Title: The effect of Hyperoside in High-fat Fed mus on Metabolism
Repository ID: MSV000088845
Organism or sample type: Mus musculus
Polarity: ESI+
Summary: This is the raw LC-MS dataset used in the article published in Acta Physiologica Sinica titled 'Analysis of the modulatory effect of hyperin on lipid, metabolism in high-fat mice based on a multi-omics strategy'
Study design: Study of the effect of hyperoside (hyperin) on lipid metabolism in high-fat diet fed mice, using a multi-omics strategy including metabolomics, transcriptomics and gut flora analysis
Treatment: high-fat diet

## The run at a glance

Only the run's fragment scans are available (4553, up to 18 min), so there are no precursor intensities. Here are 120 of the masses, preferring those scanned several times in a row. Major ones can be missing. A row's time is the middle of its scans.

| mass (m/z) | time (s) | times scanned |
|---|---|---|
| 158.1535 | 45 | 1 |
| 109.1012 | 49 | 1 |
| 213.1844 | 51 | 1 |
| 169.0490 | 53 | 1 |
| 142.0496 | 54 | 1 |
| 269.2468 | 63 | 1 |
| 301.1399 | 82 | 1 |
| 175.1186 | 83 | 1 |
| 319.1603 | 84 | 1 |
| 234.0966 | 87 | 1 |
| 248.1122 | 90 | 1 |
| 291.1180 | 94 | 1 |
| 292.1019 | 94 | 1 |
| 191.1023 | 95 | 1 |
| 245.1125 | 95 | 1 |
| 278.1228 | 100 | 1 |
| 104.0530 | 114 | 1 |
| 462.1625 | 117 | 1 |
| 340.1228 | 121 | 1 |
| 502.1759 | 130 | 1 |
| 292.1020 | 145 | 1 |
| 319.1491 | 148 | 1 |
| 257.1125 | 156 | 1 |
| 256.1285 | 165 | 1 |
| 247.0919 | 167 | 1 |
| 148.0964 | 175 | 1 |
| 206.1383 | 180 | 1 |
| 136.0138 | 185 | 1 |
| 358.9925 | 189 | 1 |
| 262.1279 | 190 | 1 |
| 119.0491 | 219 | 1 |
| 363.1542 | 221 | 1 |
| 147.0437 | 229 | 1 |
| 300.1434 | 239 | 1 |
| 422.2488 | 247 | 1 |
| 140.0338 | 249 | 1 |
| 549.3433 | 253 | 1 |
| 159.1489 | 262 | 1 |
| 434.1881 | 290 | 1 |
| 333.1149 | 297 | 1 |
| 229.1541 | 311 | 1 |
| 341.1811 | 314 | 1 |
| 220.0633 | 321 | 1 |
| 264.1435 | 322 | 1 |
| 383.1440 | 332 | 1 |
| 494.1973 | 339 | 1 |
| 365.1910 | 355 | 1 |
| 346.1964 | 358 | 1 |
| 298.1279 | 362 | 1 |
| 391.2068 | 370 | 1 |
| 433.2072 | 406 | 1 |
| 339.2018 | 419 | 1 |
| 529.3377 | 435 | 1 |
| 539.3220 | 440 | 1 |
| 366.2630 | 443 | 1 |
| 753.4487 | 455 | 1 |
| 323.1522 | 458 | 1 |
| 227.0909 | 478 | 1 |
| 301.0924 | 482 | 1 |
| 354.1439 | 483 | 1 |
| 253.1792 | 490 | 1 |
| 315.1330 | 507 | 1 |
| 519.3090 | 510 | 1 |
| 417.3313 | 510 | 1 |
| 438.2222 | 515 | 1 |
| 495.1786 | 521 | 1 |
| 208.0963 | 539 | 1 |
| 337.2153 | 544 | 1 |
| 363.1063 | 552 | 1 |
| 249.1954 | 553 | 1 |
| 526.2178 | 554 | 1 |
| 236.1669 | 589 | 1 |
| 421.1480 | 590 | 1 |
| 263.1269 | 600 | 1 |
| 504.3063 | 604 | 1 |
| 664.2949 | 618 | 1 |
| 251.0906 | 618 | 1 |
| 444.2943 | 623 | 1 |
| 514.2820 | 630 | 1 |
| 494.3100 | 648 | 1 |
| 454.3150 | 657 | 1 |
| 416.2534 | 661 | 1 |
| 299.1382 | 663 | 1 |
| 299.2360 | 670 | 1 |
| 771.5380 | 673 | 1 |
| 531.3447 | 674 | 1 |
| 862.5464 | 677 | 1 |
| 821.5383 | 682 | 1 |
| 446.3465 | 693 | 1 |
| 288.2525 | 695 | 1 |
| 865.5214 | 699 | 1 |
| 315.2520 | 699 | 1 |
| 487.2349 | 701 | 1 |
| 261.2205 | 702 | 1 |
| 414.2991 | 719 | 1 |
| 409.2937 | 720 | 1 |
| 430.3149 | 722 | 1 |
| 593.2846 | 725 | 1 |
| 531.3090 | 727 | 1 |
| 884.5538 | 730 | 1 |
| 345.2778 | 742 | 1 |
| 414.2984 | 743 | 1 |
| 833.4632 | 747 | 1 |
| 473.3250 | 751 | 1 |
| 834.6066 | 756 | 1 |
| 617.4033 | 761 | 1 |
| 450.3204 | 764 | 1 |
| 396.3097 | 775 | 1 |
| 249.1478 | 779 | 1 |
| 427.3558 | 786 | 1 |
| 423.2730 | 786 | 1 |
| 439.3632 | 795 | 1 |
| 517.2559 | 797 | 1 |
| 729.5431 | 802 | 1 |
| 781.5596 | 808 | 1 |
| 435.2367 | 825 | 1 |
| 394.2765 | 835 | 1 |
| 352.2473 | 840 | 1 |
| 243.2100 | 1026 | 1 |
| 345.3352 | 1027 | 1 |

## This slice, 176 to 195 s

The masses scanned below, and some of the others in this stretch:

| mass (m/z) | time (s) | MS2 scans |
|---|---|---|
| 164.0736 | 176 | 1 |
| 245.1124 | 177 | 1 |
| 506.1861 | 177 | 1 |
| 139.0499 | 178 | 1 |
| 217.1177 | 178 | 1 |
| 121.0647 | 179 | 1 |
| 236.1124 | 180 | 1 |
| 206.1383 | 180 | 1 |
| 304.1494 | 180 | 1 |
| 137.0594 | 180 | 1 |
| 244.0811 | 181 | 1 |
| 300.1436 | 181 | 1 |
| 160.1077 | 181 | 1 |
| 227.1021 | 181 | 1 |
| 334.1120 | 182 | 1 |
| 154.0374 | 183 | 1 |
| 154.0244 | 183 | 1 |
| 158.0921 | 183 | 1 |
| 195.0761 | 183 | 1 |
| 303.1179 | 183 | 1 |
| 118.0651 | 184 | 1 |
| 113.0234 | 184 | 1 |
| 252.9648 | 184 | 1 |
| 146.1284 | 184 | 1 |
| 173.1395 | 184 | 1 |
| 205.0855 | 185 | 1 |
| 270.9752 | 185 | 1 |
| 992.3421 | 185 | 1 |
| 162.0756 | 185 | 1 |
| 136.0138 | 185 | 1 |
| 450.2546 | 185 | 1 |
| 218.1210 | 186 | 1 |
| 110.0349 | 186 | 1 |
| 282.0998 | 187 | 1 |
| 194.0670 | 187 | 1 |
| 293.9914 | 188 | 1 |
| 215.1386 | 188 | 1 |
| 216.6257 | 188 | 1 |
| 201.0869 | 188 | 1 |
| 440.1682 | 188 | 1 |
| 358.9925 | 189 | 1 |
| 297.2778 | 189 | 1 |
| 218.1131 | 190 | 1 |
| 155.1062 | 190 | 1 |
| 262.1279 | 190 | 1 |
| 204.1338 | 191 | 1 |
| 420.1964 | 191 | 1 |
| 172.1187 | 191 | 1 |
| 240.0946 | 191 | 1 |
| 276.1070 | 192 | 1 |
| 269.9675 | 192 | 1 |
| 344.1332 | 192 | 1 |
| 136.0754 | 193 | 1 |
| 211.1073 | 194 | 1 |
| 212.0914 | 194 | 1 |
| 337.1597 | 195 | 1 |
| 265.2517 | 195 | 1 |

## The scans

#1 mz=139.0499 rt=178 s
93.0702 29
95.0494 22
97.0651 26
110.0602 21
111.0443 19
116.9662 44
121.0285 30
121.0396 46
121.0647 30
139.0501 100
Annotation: Ion C6H7N2O2+, likely [M+H]+ of C6H6N2O2; structure open.

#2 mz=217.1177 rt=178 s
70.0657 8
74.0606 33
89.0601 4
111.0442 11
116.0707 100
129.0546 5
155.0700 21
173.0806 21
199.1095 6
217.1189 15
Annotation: Tentatively H-thr-pro-oh, CC(O)C(N)C(=O)N1CCCC1C(=O)O or a related isomer (C9H16N2O4, [M+H]+). Confidence 0.56. Class: Carboxylic acids and derivatives.
Peaks: 217.1189 = precursor; 173.0806 = C8H13O4+ (CH4N2 lost); 155.0700 = C8H11O3+ (CH6N2O lost); 129.0546 = C6H9O3+ (C3H8N2O lost); 116.0707 = C5H10NO2+; 111.0442 = C6H7O2+; 89.0601 = C4H9O2+; 74.0606 = C3H8NO+; 70.0657 = C4H8N+

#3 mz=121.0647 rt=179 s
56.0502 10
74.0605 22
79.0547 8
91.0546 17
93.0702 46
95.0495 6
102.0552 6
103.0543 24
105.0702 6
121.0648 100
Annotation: Tentative composition C8H9O+. This spectrum alone may not be enough to confirm it. Confidence 0.81.
Peaks: 121.0648 = precursor; 103.0543 = C8H7+ (H2O lost); 95.0495 = C6H7O+ (C2H2 lost); 93.0702 = C7H9+ (CO lost); 91.0546 = C7H7+ (CH2O lost); 79.0547 = C6H7+ (C2H2O lost)

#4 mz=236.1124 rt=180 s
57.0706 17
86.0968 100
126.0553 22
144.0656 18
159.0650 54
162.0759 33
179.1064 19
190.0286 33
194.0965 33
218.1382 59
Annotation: Ion C9H18NO6+, likely [M+H]+ of C9H17NO6; structure open. Confidence 0.82.
Chance of each structure for C9H17NO6 [M+H]+: CCC(=O)OC1OC(CO)C(O)C(O)C1N, p=0.08; CCC(=O)NC1C(O)OC(CO)C(O)C1O, p=0.04; not listed, p=0.88
Peaks: 162.0759 = C6H12NO4+ (C3H6O2 lost); 159.0650 = C7H11O4+ (C2H7NO2 lost); 144.0656 = C6H10NO3+ (C3H8O3 lost); 126.0553 = C6H8NO2+; 86.0968 = C5H12N+; 57.0706 = C4H9+

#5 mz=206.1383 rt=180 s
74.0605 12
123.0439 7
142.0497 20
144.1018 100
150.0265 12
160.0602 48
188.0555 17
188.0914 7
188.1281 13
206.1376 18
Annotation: Ion C9H20NO4+, likely [M+H]+ of C9H19NO4; structure open. Confidence 0.84. Class: Carboxylic acids and derivatives.
Peaks: 206.1376 = precursor; 188.1281 = C9H18NO3+ (H2O lost); 144.1018 = C7H14NO2+ (C2H6O2 lost); 74.0605 = C3H8NO+

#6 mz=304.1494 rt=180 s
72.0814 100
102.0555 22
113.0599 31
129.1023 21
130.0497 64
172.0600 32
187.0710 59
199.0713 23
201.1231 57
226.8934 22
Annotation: Ion C12H22N3O6+, likely [M+H]+ of C12H21N3O6; structure open. Confidence 0.99.
Chance of each structure for C12H21N3O6 [M+H]+: Val-Gly-Glu, CC(C)C(N)C(=O)NCC(=O)NC(CCC(=O)O)C(=O)O, p=0.18; Val-Glu-Gly, CC(C)C(N)C(=O)NC(CCC(=O)O)C(=O)NCC(=O)O, p=0.12; gamma-Glu-Val-Gly, CC(C)C(NC(=O)CCC(N)C(=O)O)C(=O)NCC(=O)O, p=0.06; Gly-Val-Glu, CC(C)C(NC(=O)CN)C(=O)NC(CCC(=O)O)C(=O)O, p=0.04; not listed, p=0.60
Peaks: 201.1231 = C9H17N2O3+; 199.0713 = C8H11N2O4+; 187.0710 = C7H11N2O4+; 172.0600 = C7H10NO4+; 130.0497 = C5H8NO3+; 129.1023 = C6H13N2O+; 113.0599 = C6H9O2+; 102.0555 = C4H8NO2+; 72.0814 = C4H10N+

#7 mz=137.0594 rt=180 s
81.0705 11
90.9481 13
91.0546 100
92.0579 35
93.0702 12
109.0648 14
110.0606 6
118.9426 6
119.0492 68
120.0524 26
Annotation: Ion C8H9O2+, likely [M+H]+ of C8H8O2; structure open. Confidence 0.88.
Chance of each structure for C8H8O2 [M+H]+: Phenylacetic acid, O=C(O)Cc1ccccc1, p=0.20; 2'-Hydroxyacetophenone, CC(=O)c1ccccc1O, p=0.09; 3,4-Dihydroxystyrene, C=Cc1ccc(O)c(O)c1, p=0.03; not listed, p=0.68
Peaks: 119.0492 = C8H7O+ (H2O lost); 109.0648 = C7H9O+ (CO lost); 93.0702 = C7H9+ (CO2 lost); 91.0546 = C7H7+ (CH2O2 lost); 81.0705 = C6H9+ (C2O2 lost)

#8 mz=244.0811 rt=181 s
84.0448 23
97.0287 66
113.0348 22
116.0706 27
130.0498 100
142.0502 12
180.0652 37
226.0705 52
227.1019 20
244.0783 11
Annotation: Ion C10H14NO6+, likely [M+H]+ of C10H13NO6; structure open. Confidence 0.94. Class: Carboxylic acids and derivatives.
Peaks: 226.0705 = C10H12NO5+ (H2O lost); 180.0652 = C9H10NO3+ (CH2O2 + H2O lost); 142.0502 = C6H8NO3+; 130.0498 = C5H8NO3+; 116.0706 = C5H10NO2+; 97.0287 = C5H5O2+; 84.0448 = C4H6NO+

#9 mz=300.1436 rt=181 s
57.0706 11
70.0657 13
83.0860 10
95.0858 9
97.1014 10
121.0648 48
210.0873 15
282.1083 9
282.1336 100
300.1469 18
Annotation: Ion C14H22NO6+, likely [M+H]+ of C14H21NO6; structure open. Confidence 0.77.
Peaks: 300.1469 = precursor; 282.1336 = C14H20NO5+ (H2O lost); 121.0648 = C8H9O+; 97.1014 = C7H13+; 95.0858 = C7H11+; 83.0860 = C6H11+; 70.0657 = C4H8N+; 57.0706 = C4H9+

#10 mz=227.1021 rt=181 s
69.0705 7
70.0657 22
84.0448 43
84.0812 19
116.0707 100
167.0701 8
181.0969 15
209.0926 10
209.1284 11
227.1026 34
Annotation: Level 3: C10H14N2O4 | [M+H]+ | PyroGlu-Pro or isomer | O=C1CCC(C(=O)N2CCCC2C(=O)O)N1. Class: Organic acids and derivatives > Carboxylic acids and derivatives.
Peaks: 227.1026 = precursor; 209.0926 = C10H13N2O3+ (H2O lost); 181.0969 = C9H13N2O2+ (CH2O2 lost); 116.0707 = C5H10NO2+; 84.0812 = C5H10N+; 84.0448 = C4H6NO+; 70.0657 = C4H8N+

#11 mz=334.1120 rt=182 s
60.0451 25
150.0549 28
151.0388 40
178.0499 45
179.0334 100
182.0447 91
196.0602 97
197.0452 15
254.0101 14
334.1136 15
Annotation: The ion is C13H20NO9+. Confidence 1.00.
Peaks: 334.1136 = precursor; 197.0452 = C9H9O5+; 196.0602 = C9H10NO4+; 182.0447 = C8H8NO4+; 179.0334 = C9H7O4+; 178.0499 = C9H8NO3+; 151.0388 = C8H7O3+; 150.0549 = C8H8NO2+; 60.0451 = C2H6NO+

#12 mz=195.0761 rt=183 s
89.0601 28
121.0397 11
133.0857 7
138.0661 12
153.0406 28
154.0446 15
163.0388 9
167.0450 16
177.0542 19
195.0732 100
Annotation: Mass differences fit C2H4 to 167.0450. Small ions: 138.0661 C6H8N3O+, 133.0857 C6H13O3+, 89.0601 C4H9O2+.

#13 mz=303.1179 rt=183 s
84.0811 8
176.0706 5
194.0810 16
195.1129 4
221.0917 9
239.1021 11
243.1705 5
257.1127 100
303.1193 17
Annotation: Ion C12H19N2O7+, likely [M+H]+ of C12H18N2O7; structure open. Confidence 0.85. Class: Carboxylic acids and derivatives.
Chance of each structure for C12H18N2O7 [M+H]+: NC(CCCCN1C(=O)CC(O)(CC(=O)O)C1=O)C(=O)O, p=0.08; 6-amino-4-(2-amino-2-carboxyethyl)-5-oxonon-3-enedioic acid, NC(CC(=CCC(=O)O)C(=O)C(N)CCC(=O)O)C(=O)O, p=0.04; NC(CCCCNC(=O)CC(=CC(=O)O)C(=O)O)C(=O)O (in silico), p=0.04; NC(CCCCNC(=O)C(=CC(=O)O)CC(=O)O)C(=O)O (in silico), p=0.03; not listed, p=0.81
Peaks: 303.1193 = precursor; 257.1127 = C11H17N2O5+ (CH2O2 lost); 239.1021 = C11H15N2O4+ (CH2O2 + H2O lost); 221.0917 = C11H13N2O3+; 194.0810 = C10H12NO3+; 176.0706 = C10H10NO2+; 84.0811 = C5H10N+

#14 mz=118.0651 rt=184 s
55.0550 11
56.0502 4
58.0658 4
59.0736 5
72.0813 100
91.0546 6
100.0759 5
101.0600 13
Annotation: The ion is C8H8N+. Some main peaks are unassigned, so the spectrum may be mixed.

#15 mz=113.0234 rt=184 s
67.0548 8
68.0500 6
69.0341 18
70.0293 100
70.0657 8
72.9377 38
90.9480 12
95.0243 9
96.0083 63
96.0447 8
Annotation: Tentative composition C5H5O3+. This spectrum alone may not be enough to confirm it.

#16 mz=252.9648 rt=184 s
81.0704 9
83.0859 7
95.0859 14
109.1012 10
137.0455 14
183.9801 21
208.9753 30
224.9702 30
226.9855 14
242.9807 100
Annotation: Mass differences fit CO to 224.9702, CO2 to 208.9753.

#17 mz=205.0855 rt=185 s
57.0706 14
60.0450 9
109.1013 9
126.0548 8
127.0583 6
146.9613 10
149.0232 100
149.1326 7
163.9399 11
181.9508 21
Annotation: The ion is C12H13O3+. Confidence 0.97.
Peaks: 149.0232 = C8H5O3+ (C4H8 lost); 57.0706 = C4H9+

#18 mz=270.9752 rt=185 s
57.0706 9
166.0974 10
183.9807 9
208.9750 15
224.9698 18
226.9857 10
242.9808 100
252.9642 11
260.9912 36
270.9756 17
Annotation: Mass differences fit H2O to 252.9642, CO to 242.9808, CH2O2 to 224.9698.

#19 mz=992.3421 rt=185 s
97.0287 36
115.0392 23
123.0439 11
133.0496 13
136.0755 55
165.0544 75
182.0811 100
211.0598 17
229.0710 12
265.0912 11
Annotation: Small ions: 136.0755 C8H10NO+, 133.0496 C5H9O4+, 123.0439 C7H7O2+, 115.0392 C5H7O3+, 97.0287 C5H5O2+.

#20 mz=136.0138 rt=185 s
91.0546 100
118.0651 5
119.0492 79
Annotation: The ion is C5H2N3O2+. Another ion of the same compound would help confirm this. Some main peaks are unassigned, so the spectrum may be mixed.

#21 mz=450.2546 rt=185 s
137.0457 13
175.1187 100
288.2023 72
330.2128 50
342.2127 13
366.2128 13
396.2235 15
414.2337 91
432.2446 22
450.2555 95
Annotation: Ion C18H36N5O8+, likely [M+H]+ of C18H35N5O8; structure open. Confidence 0.95. Class: Carboxylic acids and derivatives.
Peaks: 450.2555 = precursor; 432.2446 = C18H34N5O7+ (H2O lost); 414.2337 = C18H32N5O6+ (2 H2O lost); 396.2235 = C18H30N5O5+ (3 H2O lost); 330.2128 = C14H28N5O4+; 288.2023 = C12H26N5O3+; 175.1187 = C6H15N4O2+; 137.0457 = C5H5N4O+

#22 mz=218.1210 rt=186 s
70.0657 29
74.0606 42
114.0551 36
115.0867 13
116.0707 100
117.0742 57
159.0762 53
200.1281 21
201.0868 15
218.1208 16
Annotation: Small ions: 116.0707 C5H10NO2+, 114.0551 C5H8NO2+.

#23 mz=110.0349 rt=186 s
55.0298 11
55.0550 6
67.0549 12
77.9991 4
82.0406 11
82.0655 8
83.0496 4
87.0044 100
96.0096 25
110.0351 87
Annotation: Tentative composition C4H4N3O+. May be an in-source fragment.

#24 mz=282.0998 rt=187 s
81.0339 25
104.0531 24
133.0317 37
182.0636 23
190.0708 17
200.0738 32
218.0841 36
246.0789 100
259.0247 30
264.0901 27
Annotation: Tentative composition C10H20NO6S+. Confidence 0.57.
Peaks: 264.0901 = C10H18NO5S+ (H2O lost); 246.0789 = C10H16NO4S+ (2 H2O lost); 218.0841 = C9H16NO3S+ (CH2O2 + H2O lost); 200.0738 = C9H14NO2S+; 190.0708 = C7H12NO5+ (C3H8OS lost); 182.0636 = C9H12NOS+; 133.0317 = C5H9O2S+; 104.0531 = C4H10NS+; 81.0339 = C5H5O+

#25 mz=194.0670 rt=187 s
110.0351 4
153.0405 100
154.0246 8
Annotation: Tentative composition C7H8N5O2+. Confidence 0.79.
Peaks: 153.0405 = C5H5N4O2+ (C2H3N lost); 110.0351 = C4H4N3O+ (C3H4N2O lost)

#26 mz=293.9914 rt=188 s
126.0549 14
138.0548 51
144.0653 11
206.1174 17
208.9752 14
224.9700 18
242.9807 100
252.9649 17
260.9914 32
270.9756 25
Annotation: Small ions: 138.0548 C7H8NO2+, 126.0549 C6H8NO2+.

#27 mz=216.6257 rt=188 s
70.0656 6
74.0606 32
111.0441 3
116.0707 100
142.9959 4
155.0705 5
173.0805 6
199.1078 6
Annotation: No annotation.

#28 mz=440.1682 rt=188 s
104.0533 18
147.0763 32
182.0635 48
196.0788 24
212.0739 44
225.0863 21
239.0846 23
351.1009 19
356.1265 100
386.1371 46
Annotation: Mass differences fit 3 H2O to 386.1371. Small ions: 147.0763 C5H11N2O3+. Ranked ion formulas (unconfirmed): C16H30N3O9S+, score 0.16.

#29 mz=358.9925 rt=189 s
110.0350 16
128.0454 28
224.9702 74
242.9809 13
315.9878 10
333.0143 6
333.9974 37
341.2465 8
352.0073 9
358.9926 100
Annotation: Mass differences fit HNCO to 315.9878. Small ions: 110.0350 C4H4N3O+.

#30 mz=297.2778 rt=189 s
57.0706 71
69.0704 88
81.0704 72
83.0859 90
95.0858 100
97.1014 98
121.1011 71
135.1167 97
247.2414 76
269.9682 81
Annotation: A weak lead: FA 18:1 methyl ester, C19H36O2, [M+H]+. Confidence 0.63.
Peaks: 247.2414 = C18H31+; 135.1167 = C10H15+; 121.1011 = C9H13+; 97.1014 = C7H13+; 95.0858 = C7H11+; 83.0859 = C6H11+; 81.0704 = C6H9+; 69.0704 = C5H9+; 57.0706 = C4H9+

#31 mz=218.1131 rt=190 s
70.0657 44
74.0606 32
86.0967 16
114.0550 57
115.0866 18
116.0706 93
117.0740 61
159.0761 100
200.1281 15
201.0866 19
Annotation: Tentatively Acetylcitrulline, CC(=O)NC(CCCNC(N)=O)C(=O)O or a related isomer (C8H15N3O4, [M+H]+). Confidence 0.57. Class: Carboxylic acids and derivatives.
Chance of each structure for C8H15N3O4 [M+H]+: Acetylcitrulline, CC(=O)NC(CCCNC(N)=O)C(=O)O, p=0.23; not listed, p=0.77
Peaks: 201.0866 = C8H13N2O4+ (NH3 lost); 159.0761 = C6H11N2O3+ (C2H5NO lost); 116.0706 = C5H10NO2+; 115.0866 = C5H11N2O+; 114.0550 = C5H8NO2+; 86.0967 = C5H12N+; 74.0606 = C3H8NO+; 70.0657 = C4H8N+

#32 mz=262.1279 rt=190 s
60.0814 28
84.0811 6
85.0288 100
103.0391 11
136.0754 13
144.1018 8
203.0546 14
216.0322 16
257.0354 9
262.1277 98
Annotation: [M+H]+ of CAR 4:1;O2, C11H19NO6 (rule-based lipid annotation). The places of the oxygens and of any double bond are not determined.
Peaks: 262.1277 = precursor; 203.0546 = C8H11O6+ (C3H9N lost); 144.1018 = C7H14NO2+; 136.0754 = C8H10NO+; 103.0391 = C4H7O3+; 85.0288 = C4H5O2+; 84.0811 = C5H10N+; 60.0814 = C3H10N+

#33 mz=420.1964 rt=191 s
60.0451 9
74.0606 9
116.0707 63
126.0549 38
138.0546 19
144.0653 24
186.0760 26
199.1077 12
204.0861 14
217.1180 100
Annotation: Ion C17H30N3O9+, likely [M+H]+ of C17H29N3O9; structure open. Confidence 1.00. Class: Organooxygen compounds.
Chance of each structure for C17H29N3O9 [M+H]+: CC(=O)NC1C(OC(C)C(N)C(=O)N2CCCC2C(=O)O)OC(CO)C(O)C1O (in silico), p=0.20; not listed, p=0.80
Peaks: 217.1180 = C9H17N2O4+; 204.0861 = C8H14NO5+; 199.1077 = C9H15N2O3+; 186.0760 = C8H12NO4+; 144.0653 = C6H10NO3+; 138.0546 = C7H8NO2+; 126.0549 = C6H8NO2+; 116.0707 = C5H10NO2+; 74.0606 = C3H8NO+; 60.0451 = C2H6NO+

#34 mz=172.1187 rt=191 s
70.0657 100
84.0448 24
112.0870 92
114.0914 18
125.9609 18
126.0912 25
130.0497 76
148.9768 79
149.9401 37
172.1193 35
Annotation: Ion C6H14N5O+, likely [M+H]+ of C6H13N5O; structure open.

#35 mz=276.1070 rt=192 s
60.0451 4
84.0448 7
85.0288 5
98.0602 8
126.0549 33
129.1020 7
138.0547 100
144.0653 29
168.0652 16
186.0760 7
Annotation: The ion is C11H18NO7+. Confidence 1.00. Class: Organooxygen compounds.
Peaks: 186.0760 = C8H12NO4+ (C3H6O3 lost); 168.0652 = C8H10NO3+; 144.0653 = C6H10NO3+; 138.0547 = C7H8NO2+; 126.0549 = C6H8NO2+; 98.0602 = C5H8NO+; 85.0288 = C4H5O2+; 84.0448 = C4H6NO+

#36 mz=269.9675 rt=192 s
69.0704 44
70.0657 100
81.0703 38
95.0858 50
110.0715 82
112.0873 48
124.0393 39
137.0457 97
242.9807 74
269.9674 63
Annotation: No confident match or formula.

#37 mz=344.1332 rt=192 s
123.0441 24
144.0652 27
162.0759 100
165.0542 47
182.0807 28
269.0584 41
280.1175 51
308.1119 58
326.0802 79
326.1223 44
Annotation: Tentatively N-Fructosyl tyrosine, O=C(O)C(Cc1ccc(O)cc1)NCC1(O)OC(CO)C(O)C1O or a related isomer (C15H21NO8, [M+H]+). Confidence 0.67. Class: Carboxylic acids and derivatives.
Chance of each structure for C15H21NO8 [M+H]+: N-Fructosyl tyrosine, O=C(O)C(Cc1ccc(O)cc1)NCC1(O)OC(CO)C(O)C1O, p=0.07; N-(1-deoxy-fructopyranos-1-yl)-tyrosine betaine, O=C(O)C(Cc1ccc(O)cc1)NCC1(O)OCC(O)C(O)C1O, p=0.07; not listed, p=0.86
Peaks: 326.1223 = C15H20NO7+ (H2O lost); 308.1119 = C15H18NO6+ (2 H2O lost); 280.1175 = C14H18NO5+ (CH2O2 + H2O lost); 182.0807 = C9H12NO3+; 165.0542 = C9H9O3+; 162.0759 = C6H12NO4+; 144.0652 = C6H10NO3+; 123.0441 = C7H7O2+

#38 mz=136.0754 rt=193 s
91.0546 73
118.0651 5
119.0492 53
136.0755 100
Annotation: The ion is C8H10NO+. Confidence 1.00.
Peaks: 136.0755 = precursor; 119.0492 = C8H7O+ (NH3 lost); 118.0651 = C8H8N+ (H2O lost); 91.0546 = C7H7+ (CH3NO lost)

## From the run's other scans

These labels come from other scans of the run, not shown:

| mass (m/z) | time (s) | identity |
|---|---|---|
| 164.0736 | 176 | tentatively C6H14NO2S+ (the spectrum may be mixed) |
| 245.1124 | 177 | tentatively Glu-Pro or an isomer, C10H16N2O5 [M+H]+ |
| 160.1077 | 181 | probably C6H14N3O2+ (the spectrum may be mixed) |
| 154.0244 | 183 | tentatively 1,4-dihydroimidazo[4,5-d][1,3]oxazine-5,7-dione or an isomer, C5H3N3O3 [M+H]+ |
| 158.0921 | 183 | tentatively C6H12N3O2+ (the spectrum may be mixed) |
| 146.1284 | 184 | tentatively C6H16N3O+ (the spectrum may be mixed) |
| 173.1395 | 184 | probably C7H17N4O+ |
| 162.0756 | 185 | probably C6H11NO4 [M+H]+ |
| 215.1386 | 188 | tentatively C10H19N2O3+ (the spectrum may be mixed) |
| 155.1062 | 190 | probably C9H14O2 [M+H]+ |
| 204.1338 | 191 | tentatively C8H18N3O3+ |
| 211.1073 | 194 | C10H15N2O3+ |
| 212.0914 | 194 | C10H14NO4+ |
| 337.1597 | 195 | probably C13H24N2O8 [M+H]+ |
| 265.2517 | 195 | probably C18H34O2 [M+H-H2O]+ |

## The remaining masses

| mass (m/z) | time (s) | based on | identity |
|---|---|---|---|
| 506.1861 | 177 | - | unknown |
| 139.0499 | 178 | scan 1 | probably C6H6N2O2 [M+H]+ |
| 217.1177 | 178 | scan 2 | tentatively H-thr-pro-oh or an isomer, C9H16N2O4 [M+H]+ |
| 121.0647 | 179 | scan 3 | tentatively C8H9O+ |
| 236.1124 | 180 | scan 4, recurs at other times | probably C9H17NO6 [M+H]+ (perhaps background, or a peak's tail) |
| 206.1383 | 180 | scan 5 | probably C9H19NO4 [M+H]+ |
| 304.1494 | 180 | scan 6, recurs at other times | probably C12H21N3O6 [M+H]+ (perhaps background, or a peak's tail) |
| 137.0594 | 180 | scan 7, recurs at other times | probably C8H8O2 [M+H]+ (perhaps background, or a peak's tail) |
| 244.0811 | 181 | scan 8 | probably C10H13NO6 [M+H]+ |
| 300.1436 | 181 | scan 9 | probably C14H21NO6 [M+H]+ |
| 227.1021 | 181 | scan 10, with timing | tentatively PyroGlu-Pro or an isomer, C10H14N2O4 [M+H]+, though it may just be [M+H-H2O]+ of the molecule that gives 245.1124 (tentatively Glu-Pro or an isomer) |
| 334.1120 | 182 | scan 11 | C13H20NO9+ |
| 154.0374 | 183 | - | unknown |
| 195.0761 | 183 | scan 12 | unknown |
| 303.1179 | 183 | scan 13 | probably C12H18N2O7 [M+H]+ |
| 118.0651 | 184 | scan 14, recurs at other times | probably C8H8N+ (the spectrum may be mixed) (perhaps background, or a peak's tail) |
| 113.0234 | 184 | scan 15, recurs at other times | tentatively C5H5O3+ (perhaps background, or a peak's tail) |
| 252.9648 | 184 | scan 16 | unknown |
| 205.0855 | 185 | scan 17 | C12H13O3+ |
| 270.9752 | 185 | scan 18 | unknown |
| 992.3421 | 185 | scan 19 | unknown |
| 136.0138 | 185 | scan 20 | probably C5H2N3O2+ (the spectrum may be mixed) |
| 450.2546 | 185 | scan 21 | probably C18H35N5O8 [M+H]+ |
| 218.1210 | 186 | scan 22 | unknown |
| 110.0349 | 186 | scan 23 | tentatively C4H4N3O+ |
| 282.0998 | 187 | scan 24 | tentatively C10H20NO6S+ |
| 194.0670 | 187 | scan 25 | tentatively C7H8N5O2+ |
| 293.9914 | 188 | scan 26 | unknown |
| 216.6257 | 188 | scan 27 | unknown |
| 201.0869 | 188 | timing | probably [M+H-NH3]+ of the molecule that gives 218.1131 (tentatively Acetylcitrulline or an isomer) |
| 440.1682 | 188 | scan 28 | unknown |
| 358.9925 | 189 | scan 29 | unknown |
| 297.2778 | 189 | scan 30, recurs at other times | tentatively FA 18:1 methyl ester, C19H36O2 [M+H]+ (perhaps background, or a peak's tail) |
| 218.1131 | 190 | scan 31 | tentatively Acetylcitrulline or an isomer, C8H15N3O4 [M+H]+ |
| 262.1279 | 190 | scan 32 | CAR 4:1;O2, C11H19NO6 [M+H]+ |
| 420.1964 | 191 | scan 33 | probably C17H29N3O9 [M+H]+ |
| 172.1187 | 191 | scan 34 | probably C6H13N5O [M+H]+ |
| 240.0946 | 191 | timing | probably [M+Na]+ of the molecule that gives 218.1131 (tentatively Acetylcitrulline or an isomer) |
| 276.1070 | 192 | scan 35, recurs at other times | C11H18NO7+ (perhaps background, or a peak's tail) |
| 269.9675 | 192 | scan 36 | unknown |
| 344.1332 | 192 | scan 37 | tentatively N-Fructosyl tyrosine or an isomer, C15H21NO8 [M+H]+ |
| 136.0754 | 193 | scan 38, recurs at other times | C8H10NO+ (perhaps background, or a peak's tail) |

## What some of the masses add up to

- At 190 s, 3 masses probably come from one molecule, tentatively Acetylcitrulline or an isomer (C8H15N3O4): 218.1131 [M+H]+, 240.0946 [M+Na]+ and 201.0869 [M+H-NH3]+.